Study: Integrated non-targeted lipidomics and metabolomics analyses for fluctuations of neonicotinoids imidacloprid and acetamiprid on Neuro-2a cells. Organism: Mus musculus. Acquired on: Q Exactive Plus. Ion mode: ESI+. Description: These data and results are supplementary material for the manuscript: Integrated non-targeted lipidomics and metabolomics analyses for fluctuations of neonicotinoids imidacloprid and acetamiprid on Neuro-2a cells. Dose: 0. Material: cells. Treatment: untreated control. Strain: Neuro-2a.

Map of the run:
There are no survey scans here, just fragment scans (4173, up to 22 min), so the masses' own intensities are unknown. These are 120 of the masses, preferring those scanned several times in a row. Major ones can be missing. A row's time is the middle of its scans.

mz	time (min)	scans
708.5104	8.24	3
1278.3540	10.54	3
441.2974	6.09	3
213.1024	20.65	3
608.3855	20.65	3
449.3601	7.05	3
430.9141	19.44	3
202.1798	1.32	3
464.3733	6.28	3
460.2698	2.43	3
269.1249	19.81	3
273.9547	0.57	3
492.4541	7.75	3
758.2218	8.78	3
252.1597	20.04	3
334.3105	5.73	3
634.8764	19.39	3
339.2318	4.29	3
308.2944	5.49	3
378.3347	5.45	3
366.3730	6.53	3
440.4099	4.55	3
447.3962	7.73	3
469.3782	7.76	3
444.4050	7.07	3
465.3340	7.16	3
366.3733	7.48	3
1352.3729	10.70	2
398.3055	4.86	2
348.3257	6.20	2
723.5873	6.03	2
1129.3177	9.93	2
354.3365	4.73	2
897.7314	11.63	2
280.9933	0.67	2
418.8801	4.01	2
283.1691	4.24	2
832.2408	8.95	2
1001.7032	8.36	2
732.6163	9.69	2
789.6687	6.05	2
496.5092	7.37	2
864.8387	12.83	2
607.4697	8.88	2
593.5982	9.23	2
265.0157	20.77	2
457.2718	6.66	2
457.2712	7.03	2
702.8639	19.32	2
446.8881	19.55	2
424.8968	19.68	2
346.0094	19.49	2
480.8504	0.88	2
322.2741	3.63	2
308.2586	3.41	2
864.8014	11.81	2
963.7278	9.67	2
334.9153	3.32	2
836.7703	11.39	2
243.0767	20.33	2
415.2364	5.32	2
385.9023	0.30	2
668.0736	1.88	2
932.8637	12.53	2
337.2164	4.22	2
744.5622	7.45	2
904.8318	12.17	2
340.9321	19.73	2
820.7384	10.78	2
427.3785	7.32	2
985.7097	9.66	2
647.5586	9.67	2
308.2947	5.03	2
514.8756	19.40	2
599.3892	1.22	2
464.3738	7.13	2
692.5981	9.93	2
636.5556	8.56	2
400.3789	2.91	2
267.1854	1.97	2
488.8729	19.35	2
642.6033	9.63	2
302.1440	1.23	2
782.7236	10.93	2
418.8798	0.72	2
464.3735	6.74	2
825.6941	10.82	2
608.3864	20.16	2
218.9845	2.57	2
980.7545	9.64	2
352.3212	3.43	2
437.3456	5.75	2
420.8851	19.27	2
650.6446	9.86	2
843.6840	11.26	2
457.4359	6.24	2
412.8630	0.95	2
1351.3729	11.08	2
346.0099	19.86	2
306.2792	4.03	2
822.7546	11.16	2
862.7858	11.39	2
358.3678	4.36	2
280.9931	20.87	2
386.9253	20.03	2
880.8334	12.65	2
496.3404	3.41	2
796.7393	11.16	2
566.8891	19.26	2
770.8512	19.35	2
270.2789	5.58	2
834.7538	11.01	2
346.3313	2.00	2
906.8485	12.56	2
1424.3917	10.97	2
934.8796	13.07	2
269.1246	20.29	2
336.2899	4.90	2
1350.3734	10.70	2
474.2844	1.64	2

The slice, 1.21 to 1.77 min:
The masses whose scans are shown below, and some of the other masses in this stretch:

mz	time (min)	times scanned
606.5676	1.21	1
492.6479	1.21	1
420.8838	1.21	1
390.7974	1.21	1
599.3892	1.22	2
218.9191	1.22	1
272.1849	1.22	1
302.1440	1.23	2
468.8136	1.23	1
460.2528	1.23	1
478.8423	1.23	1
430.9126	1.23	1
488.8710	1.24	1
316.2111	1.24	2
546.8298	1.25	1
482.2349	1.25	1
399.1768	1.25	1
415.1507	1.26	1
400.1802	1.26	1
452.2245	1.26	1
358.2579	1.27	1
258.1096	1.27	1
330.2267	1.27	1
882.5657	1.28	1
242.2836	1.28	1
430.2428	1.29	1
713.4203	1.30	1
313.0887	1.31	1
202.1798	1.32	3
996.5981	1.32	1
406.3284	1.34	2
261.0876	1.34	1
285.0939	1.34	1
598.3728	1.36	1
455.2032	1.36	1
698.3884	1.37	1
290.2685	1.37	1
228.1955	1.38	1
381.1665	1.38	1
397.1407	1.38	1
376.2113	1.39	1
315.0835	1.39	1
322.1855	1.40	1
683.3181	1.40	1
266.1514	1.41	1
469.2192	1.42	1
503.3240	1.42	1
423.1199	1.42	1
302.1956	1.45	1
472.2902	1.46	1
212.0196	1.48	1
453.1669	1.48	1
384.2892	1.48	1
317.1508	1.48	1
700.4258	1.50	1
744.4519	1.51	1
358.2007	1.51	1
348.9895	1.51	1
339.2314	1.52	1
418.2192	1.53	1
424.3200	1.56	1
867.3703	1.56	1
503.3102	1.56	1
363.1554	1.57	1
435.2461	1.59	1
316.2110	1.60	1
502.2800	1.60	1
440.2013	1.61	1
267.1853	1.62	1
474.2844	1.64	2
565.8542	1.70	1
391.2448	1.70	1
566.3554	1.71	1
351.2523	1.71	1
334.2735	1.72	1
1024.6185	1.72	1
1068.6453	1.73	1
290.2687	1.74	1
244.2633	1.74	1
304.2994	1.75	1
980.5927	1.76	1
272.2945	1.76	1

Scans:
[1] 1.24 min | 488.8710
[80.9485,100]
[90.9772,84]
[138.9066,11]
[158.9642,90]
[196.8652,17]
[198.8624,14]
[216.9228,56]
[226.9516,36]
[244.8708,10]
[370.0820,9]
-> Likely inorganic or metal-containing ion. (p = 0.80)

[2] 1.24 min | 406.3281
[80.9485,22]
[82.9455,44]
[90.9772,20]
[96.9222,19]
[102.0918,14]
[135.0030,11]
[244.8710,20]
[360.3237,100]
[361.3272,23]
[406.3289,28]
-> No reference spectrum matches. Formula: undetermined. Neutral losses: CH2O2 to 360.3237. Small ions: 102.0918 C5H12NO+.

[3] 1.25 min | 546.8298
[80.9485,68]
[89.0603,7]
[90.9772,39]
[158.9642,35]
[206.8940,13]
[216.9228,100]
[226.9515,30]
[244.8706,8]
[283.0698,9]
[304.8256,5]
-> Likely inorganic or metal-containing ion. (p = 0.80)

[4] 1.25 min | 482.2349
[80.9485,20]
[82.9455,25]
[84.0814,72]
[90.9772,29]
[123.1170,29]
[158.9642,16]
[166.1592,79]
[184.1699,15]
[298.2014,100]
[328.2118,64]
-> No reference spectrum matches. Formula: undetermined. Small ions: 166.1592 C11H20N+, 84.0814 C5H10N+. Often a marker: 84.0814 (lysine or pipecolate immonium); isomers are possible.

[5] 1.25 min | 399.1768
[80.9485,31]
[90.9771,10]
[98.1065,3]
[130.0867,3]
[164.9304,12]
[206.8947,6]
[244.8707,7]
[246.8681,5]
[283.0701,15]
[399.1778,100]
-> Best ion formula, uncertain: C21H28NaO6+. Another ion of the same compound would help confirm this.

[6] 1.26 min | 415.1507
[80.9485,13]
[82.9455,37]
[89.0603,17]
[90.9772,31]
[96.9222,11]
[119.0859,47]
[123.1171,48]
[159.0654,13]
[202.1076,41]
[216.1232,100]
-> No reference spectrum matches. Formula: undetermined. Small ions: 119.0859 C9H11+, 89.0603 C4H9O2+. Often a marker: 89.0603 (polyethylene glycol unit); isomers are possible.

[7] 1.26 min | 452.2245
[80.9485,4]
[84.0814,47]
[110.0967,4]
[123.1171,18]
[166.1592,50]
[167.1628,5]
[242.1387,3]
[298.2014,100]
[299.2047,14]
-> [M+Na]+ of C21H35NO8; best candidate, uncertain: COC(=O)CCC(=O)OCCN1C(C)(C)CC(OC(=O)CCC(=O)OC)CC1(C)C. (p = 0.52).
Assigned peaks: m/z 298.2014 C16H28NO4+ (C5H7NaO4 lost); m/z 166.1592 C11H20N+; m/z 84.0814 C5H10N+
Possible structures for C21H35NO8 [M+Na]+ (probability): COC(=O)CCC(=O)OCCN1C(C)(C)CC(OC(=O)CCC(=O)OC)CC1(C)C (0.52); other (0.48)

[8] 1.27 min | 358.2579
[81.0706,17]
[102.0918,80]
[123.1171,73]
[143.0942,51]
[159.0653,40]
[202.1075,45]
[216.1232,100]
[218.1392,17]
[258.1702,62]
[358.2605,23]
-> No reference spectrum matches. Ranked ion formulas (unconfirmed): C19H36NO5+, score 0.59. Under C19H36NO5+: peaks explained: 258.1702 C13H24NO4+, 218.1392 C10H20NO4+, 216.1232 C10H18NO4+, 202.1075 C9H16NO4+, 159.0653 C7H11O4+, 102.0918 C5H12NO+, 81.0706 C6H9+.

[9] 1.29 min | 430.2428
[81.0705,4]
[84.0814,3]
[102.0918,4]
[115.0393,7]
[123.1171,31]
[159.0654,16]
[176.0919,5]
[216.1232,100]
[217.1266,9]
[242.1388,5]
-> Elutes with scan 7, and the two masses fit one molecule, C21H35NO8, as [M+Na]+ there and [M+H]+ here. [M+H]+ of C21H35NO8, probably COC(=O)CCC(=O)OCCN1C(C)(C)CC(OC(=O)CCC(=O)OC)CC1(C)C. (p = 0.78). Likely class: Carboxylic acids and derivatives.
Assigned peaks: m/z 242.1388 C12H20NO4+ (C9H16O4 lost); m/z 216.1232 C10H18NO4+; m/z 176.0919 C7H14NO4+; m/z 159.0654 C7H11O4+ (piece *CCOC(=O)CCC(=O)OC); m/z 115.0393 C5H7O3+ (piece *C(=O)CCC(=O)OC)
Possible structures for C21H35NO8 [M+H]+ (probability): COC(=O)CCC(=O)OCCN1C(C)(C)CC(OC(=O)CCC(=O)OC)CC1(C)C (0.78); other (0.22)

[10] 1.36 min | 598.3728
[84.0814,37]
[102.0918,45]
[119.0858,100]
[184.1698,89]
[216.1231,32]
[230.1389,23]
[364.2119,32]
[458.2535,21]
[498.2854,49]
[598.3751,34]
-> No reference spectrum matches. Ranked ion formulas (unconfirmed): C35H52NO7+, score 0.56. Under C35H52NO7+: peaks explained: 498.2854 C29H40NO6+, 458.2535 C26H36NO6+, 364.2119 C20H30NO5+, 230.1389 C11H20NO4+, 216.1231 C10H18NO4+, 184.1698 C11H22NO+, 119.0858 C9H11+, 102.0918 C5H12NO+, 84.0814 C5H10N+.

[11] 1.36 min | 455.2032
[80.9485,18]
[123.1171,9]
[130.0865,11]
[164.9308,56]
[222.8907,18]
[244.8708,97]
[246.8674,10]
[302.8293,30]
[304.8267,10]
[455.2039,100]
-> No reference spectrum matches. Formula: undetermined. Small ions: 130.0865 C6H12NO2+.

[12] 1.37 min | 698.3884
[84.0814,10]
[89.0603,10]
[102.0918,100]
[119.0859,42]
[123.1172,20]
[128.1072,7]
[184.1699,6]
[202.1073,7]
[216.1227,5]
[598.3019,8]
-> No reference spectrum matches. Formula: undetermined. Small ions: 128.1072 C7H14NO+, 119.0859 C9H11+, 102.0918 C5H12NO+, 89.0603 C4H9O2+, 84.0814 C5H10N+.

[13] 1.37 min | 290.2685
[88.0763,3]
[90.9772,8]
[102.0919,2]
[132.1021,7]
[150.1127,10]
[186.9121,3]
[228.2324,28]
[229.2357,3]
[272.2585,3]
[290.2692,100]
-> [M]+ of C16H36NO3; a weak lead is decyl-tris(2-hydroxyethyl)azanium, CCCCCCCCCC[N+](CCO)(CCO)CCO or something close to it. (p = 0.53).
Assigned peaks: m/z 290.2692 C16H36NO3+ precursor; m/z 272.2585 C16H34NO2+ (H2O lost); m/z 228.2324 C14H30NO+ (C2H6O2 lost); m/z 150.1127 C6H16NO3+ (C10H20 lost); m/z 132.1021 C6H14NO2+ (C10H22O lost); m/z 102.0919 C5H12NO+ (C11H24O2 lost); m/z 88.0763 C4H10NO+

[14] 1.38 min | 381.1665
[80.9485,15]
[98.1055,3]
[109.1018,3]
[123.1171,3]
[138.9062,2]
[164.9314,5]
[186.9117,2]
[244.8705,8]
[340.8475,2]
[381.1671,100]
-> Ion formula C21H26NaO5+; adduct and structure open. Another ion of the same compound would help confirm this.

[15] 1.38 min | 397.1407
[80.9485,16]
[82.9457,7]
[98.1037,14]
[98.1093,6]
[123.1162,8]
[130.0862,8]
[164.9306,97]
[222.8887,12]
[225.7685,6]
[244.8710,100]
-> Ion formula C21H26KO5+; adduct and structure open. Another ion of the same compound would help confirm this. Much of the strong signal is not assigned to this ion.

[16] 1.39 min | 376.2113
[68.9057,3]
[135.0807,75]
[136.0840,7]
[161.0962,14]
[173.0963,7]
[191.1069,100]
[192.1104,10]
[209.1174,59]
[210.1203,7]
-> Putatively Bisphenol A (2,3-dihydroxypropyl) glycidyl ether (C21H26O5, [M+NH4]+): CC(C)(c1ccc(OCC(O)CO)cc1)c1ccc(OCC2CO2)cc1.
Assigned peaks: m/z 209.1174 C12H17O3+ (piece *C(C)(C)c1ccc(OCC(O)CO)cc1); m/z 191.1069 C12H15O2+ (piece *C(C)(C)c1ccc(OCC2CO2)cc1); m/z 173.0963 C12H13O+; m/z 161.0962 C11H13O+; m/z 135.0807 C9H11O+

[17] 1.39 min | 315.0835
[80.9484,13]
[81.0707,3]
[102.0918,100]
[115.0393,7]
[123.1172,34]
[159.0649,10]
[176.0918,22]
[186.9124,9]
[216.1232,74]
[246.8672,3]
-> Best ion formula, uncertain: C12H20KO7+. Another ion of the same compound would help confirm this. Much of the strong signal is not assigned to this ion.

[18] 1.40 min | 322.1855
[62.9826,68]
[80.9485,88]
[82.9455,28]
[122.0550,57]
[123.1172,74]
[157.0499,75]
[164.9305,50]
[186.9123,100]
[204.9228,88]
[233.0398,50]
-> Best ion formula, uncertain: C14H28NO7+. This spectrum alone may not be enough to confirm it. Much of the strong signal is not assigned to this ion.

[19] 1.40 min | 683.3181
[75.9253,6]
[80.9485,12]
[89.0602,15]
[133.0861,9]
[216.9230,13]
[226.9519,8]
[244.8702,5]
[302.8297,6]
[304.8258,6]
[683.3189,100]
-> Ion formula C39H48NaO9+; adduct and structure open. Another ion of the same compound would help confirm this.

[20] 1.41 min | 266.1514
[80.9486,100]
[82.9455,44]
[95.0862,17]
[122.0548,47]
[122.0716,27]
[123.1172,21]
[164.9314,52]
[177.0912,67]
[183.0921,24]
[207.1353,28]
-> Ion formula C13H25KNO2+; adduct and structure open. Another ion of the same compound would help confirm this.

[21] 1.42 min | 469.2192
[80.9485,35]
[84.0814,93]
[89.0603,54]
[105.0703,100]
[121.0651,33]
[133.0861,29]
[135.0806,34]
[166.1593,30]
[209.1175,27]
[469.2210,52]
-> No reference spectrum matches. Formula: undetermined. Small ions: 166.1593 C11H20N+, 135.0806 C9H11O+, 133.0861 C6H13O3+, 121.0651 C8H9O+, 105.0703 C8H9+, 89.0603 C4H9O2+, 84.0814 C5H10N+. Often a marker: 133.0861 (polyethylene glycol unit), 89.0603 (polyethylene glycol unit), 84.0814 (lysine or pipecolate immonium); isomers are possible.

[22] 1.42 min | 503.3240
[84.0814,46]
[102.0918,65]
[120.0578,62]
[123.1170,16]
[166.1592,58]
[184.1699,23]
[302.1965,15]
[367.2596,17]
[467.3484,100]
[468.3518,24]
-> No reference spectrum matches. Formula: undetermined. Neutral losses: HCl to 467.3484. Small ions: 166.1592 C11H20N+, 102.0918 C5H12NO+, 84.0814 C5H10N+. Often a marker: 84.0814 (lysine or pipecolate immonium); isomers are possible.

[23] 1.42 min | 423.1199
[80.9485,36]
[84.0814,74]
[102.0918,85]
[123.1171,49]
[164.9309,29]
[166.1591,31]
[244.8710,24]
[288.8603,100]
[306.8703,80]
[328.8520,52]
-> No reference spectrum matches. Formula: undetermined. Small ions: 166.1591 C11H20N+, 102.0918 C5H12NO+, 84.0814 C5H10N+. Often a marker: 84.0814 (lysine or pipecolate immonium); isomers are possible.

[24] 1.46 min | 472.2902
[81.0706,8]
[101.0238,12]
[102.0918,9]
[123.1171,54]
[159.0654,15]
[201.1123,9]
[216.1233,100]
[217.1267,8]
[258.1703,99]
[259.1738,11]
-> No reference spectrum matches. Ranked ion formulas (unconfirmed): C24H42NO8+, score 0.80. Under C24H42NO8+: fragments: 258.1703 C13H24NO4+, 216.1233 C10H18NO4+, 201.1123 C10H17O4+, 159.0654 C7H11O4+, 101.0238 C4H5O3+, 81.0706 C6H9+.

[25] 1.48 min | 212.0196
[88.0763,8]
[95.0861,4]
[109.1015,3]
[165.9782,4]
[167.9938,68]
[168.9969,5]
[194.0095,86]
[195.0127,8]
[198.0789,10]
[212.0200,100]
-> [M+H]+ of C9H9NOS2, probably 2-(1,3-benzothiazol-2-ylsulfanyl)ethanol, OCCSc1nc2ccccc2s1. (p = 0.76). Likely class: Benzothiazoles.
Assigned peaks: m/z 212.0200 C9H10NOS2+ precursor; m/z 194.0095 C9H8NS2+ (H2O lost); m/z 167.9938 C7H6NS2+ (C2H4O lost); m/z 165.9782 C7H4NS2+ (C2H6O lost)
Possible structures for C9H9NOS2 [M+H]+ (probability): 2-(1,3-benzothiazol-2-ylsulfanyl)ethanol, OCCSc1nc2ccccc2s1 (0.76); other (0.24)

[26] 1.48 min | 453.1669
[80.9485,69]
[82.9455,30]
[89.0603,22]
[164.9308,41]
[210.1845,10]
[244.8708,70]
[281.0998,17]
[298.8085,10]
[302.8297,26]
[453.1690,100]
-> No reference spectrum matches. Formula: undetermined. Small ions: 89.0603 C4H9O2+. Often a marker: 89.0603 (polyethylene glycol unit); isomers are possible.

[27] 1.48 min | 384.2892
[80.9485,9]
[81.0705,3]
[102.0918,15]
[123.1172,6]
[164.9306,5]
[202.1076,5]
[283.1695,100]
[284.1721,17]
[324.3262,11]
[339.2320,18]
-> Ion formula C25H38NO2+; adduct and structure open. (p = 0.94). Likely class: Benzene and substituted derivatives. A better scan would help confirm this.
Assigned peaks: m/z 339.2320 C23H31O2+ (C2H7N lost); m/z 283.1695 C19H23O2+ (C6H15N lost); m/z 102.0918 C5H12NO+

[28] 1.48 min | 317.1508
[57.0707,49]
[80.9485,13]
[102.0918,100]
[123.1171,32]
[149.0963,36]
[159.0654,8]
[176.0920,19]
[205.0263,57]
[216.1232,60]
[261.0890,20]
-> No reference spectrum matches. Formula: undetermined. Neutral losses: C4H8 to 261.0890. Small ions: 149.0963 C10H13O+, 102.0918 C5H12NO+.

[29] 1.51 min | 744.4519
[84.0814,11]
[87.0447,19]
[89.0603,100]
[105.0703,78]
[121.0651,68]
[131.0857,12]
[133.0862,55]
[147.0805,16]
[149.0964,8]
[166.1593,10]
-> Likely formula C38H62O13 ([M+NH4]+, ion C38H66NO13+). (p = 0.86).
Assigned peaks: m/z 166.1593 C11H20N+; m/z 149.0964 C10H13O+; m/z 147.0805 C10H11O+; m/z 133.0862 C6H13O3+; m/z 131.0857 C10H11+; m/z 121.0651 C8H9O+; m/z 105.0703 C8H9+; m/z 89.0603 C4H9O2+; m/z 87.0447 C4H7O2+

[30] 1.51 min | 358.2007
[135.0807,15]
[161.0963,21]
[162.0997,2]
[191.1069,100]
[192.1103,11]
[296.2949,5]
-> [M+NH4]+ of C21H24O4, probably Bisphenol A diglycidyl ether, CC(C)(c1ccc(OCC2CO2)cc1)c1ccc(OCC2CO2)cc1. (p = 0.90). Likely class: Benzene and substituted derivatives.
Assigned peaks: m/z 191.1069 C12H15O2+ (piece *C(C)(C)c1ccc(OCC2CO2)cc1); m/z 161.0963 C11H13O+ (C10H15NO3 lost); m/z 135.0807 C9H11O+
Possible structures for C21H24O4 [M+NH4]+ (probability): Bisphenol A diglycidyl ether, CC(C)(c1ccc(OCC2CO2)cc1)c1ccc(OCC2CO2)cc1 (0.90); other (0.10)

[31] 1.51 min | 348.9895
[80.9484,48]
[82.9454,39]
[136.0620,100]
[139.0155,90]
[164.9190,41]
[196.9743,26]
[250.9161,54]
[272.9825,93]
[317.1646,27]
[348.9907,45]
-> [M+Na]+ of C9H18Cl3O4P; best candidate, uncertain: Tris(1-chloro-2-propyl)phosphate, CC(CCl)OP(=O)(OC(C)CCl)OC(C)CCl.

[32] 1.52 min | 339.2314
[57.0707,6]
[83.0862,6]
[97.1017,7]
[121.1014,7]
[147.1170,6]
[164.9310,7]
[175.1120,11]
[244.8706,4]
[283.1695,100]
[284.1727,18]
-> Best ion formula, uncertain: C23H31O2+. A better scan would help confirm this. (p = 0.87).
Assigned peaks: m/z 283.1695 C19H23O2+ (C4H8 lost); m/z 175.1120 C12H15O+ (C11H16O lost); m/z 147.1170 C11H15+ (C12H16O2 lost); m/z 97.1017 C7H13+; m/z 83.0862 C6H11+; m/z 57.0707 C4H9+

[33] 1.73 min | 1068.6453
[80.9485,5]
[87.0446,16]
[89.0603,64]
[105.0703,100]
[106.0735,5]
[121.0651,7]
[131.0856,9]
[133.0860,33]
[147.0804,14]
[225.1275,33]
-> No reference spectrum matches. Formula: undetermined. Small ions: 133.0860 C6H13O3+, 131.0856 C10H11+, 121.0651 C8H9O+, 105.0703 C8H9+, 89.0603 C4H9O2+, 87.0446 C4H7O2+. Often a marker: 133.0860 (polyethylene glycol unit), 89.0603 (polyethylene glycol unit); isomers are possible.

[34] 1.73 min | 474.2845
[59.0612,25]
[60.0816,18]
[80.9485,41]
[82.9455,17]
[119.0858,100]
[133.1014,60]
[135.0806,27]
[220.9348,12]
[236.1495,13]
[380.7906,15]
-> Best ion formula, uncertain: C27H40NO6+. (p = 0.53).
Assigned peaks: m/z 236.1495 C10H22NO5+; m/z 135.0806 C9H11O+; m/z 133.1014 C10H13+; m/z 119.0858 C9H11+

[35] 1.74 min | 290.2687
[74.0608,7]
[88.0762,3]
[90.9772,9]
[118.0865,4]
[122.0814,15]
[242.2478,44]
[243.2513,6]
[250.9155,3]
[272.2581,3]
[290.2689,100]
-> Likely formula C16H35NO3 ([M+H]+, ion C16H36NO3+). (p = 0.90). Likely class: Organonitrogen compounds.
Assigned peaks: m/z 290.2689 C16H36NO3+ precursor; m/z 242.2478 C15H32NO+ (CH4O2 lost); m/z 122.0814 C4H12NO3+ (C12H24 lost); m/z 118.0865 C5H12NO2+ (C11H24O lost); m/z 88.0762 C4H10NO+; m/z 74.0608 C3H8NO+
Possible structures for C16H35NO3 [M+H]+ (probability): N,N-bis(2-hydroxyethyl)dodecan-1-amine oxide, CCCCCCCCCCCC[N+]([O-])(CCO)CCO (0.49); other (0.51)

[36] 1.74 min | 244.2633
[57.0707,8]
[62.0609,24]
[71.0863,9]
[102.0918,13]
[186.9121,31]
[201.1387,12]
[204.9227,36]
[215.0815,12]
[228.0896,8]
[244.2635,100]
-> Best ion formula, uncertain: C15H34NO+.

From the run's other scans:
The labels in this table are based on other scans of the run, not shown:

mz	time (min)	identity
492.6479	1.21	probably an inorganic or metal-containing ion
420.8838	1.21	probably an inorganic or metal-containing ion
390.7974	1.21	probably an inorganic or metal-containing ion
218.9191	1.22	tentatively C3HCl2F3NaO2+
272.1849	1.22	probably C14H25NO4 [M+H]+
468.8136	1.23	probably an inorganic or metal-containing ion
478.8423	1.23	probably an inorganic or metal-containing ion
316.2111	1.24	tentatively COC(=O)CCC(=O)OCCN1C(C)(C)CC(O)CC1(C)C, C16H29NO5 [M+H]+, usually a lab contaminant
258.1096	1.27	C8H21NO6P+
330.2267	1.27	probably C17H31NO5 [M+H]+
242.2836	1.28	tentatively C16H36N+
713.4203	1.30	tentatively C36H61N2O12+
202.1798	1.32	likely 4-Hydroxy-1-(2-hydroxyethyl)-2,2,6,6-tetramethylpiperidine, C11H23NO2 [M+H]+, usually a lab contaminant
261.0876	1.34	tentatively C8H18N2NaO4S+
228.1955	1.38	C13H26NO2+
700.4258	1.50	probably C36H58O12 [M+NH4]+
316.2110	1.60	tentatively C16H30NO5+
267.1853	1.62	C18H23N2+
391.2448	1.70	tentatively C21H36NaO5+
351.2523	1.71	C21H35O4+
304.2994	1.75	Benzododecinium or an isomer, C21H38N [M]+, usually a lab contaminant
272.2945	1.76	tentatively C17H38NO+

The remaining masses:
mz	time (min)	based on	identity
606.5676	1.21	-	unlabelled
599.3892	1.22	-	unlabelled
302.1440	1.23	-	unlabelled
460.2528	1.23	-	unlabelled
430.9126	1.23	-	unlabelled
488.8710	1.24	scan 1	probably an inorganic or metal-containing ion
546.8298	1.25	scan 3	probably an inorganic or metal-containing ion
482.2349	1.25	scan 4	unlabelled
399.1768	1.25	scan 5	tentatively C21H28NaO6+
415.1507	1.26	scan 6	unlabelled
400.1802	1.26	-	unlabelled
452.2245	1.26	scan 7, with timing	probably [M+Na]+ of the molecule that gives 430.2428 (C21H35NO8), usually a lab contaminant
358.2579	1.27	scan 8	unlabelled
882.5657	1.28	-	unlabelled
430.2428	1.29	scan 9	likely COC(=O)CCC(=O)OCCN1C(C)(C)CC(OC(=O)CCC(=O)OC)CC1(C)C, C21H35NO8 [M+H]+, usually a lab contaminant
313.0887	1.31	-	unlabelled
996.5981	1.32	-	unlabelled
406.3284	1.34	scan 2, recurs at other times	unlabelled (perhaps background, or a peak's tail)
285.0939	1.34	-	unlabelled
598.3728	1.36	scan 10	unlabelled
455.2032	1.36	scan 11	unlabelled
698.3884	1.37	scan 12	unlabelled
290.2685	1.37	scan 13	tentatively decyl-tris(2-hydroxyethyl)azanium or an isomer, C16H36NO3 [M]+, usually a lab contaminant
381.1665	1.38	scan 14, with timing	probably [M+Na]+ of the molecule that gives 376.2113 (C21H26O5), usually a lab contaminant
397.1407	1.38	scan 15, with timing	probably [M+K]+ of the molecule that gives 376.2113 (C21H26O5), usually a lab contaminant
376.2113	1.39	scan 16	putatively Bisphenol A (2,3-dihydroxypropyl) glycidyl ether, C21H26O5 [M+NH4]+, usually a lab contaminant
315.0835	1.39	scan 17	tentatively C12H20KO7+ (the spectrum may be mixed)
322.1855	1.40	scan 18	tentatively C14H28NO7+ (the spectrum may be mixed)
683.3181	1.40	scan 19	probably C39H48NaO9+
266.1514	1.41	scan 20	probably C13H25KNO2+
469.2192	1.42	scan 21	unlabelled
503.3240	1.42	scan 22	unlabelled
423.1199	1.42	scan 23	unlabelled
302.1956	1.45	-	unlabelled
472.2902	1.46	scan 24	unlabelled
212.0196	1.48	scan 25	likely 2-(1,3-benzothiazol-2-ylsulfanyl)ethanol, C9H9NOS2 [M+H]+, usually a lab contaminant
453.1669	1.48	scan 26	unlabelled
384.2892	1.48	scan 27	probably C25H38NO2+
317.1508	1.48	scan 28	unlabelled
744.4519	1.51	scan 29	probably C38H62O13 [M+NH4]+
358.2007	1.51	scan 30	likely Bisphenol A diglycidyl ether, C21H24O4 [M+NH4]+, usually a lab contaminant
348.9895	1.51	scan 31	tentatively Tris(1-chloro-2-propyl)phosphate, C9H18Cl3O4P [M+Na]+, usually a lab contaminant
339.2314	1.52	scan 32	tentatively C23H31O2+
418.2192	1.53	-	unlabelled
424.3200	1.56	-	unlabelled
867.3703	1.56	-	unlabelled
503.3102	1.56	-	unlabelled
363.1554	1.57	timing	probably [M+Na]+ of the molecule that gives 358.2007 (likely Bisphenol A diglycidyl ether), usually a lab contaminant
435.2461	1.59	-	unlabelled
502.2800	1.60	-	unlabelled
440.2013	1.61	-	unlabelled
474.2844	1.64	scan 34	tentatively C27H40NO6+
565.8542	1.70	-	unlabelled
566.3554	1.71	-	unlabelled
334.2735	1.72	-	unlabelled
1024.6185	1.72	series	probably a PEG-type polymer or detergent, one of a series 44.026 Da apart in neutral mass
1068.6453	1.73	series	probably a PEG-type polymer or detergent, one of a series 44.026 Da apart in neutral mass
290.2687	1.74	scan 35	probably C16H35NO3 [M+H]+
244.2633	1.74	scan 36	tentatively C15H34NO+
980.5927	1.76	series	probably a PEG-type polymer or detergent, one of a series 44.026 Da apart in neutral mass

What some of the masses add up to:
- At 1.29 min, 2 masses probably come from one molecule, likely COC(=O)CCC(=O)OCCN1C(C)(C)CC(OC(=O)CCC(=O)OC)CC1(C)C (C21H35NO8), usually a lab contaminant: 430.2428 [M+H]+ and 452.2245 [M+Na]+.
- At 1.39 min, 3 masses probably come from one molecule, putatively Bisphenol A (2,3-dihydroxypropyl) glycidyl ether (C21H26O5), usually a lab contaminant: 376.2113 [M+NH4]+, 381.1665 [M+Na]+ and 397.1407 [M+K]+.
- At 1.51 min, 2 masses probably come from one molecule, likely Bisphenol A diglycidyl ether (C21H24O4), usually a lab contaminant: 358.2007 [M+NH4]+ and 363.1554 [M+Na]+.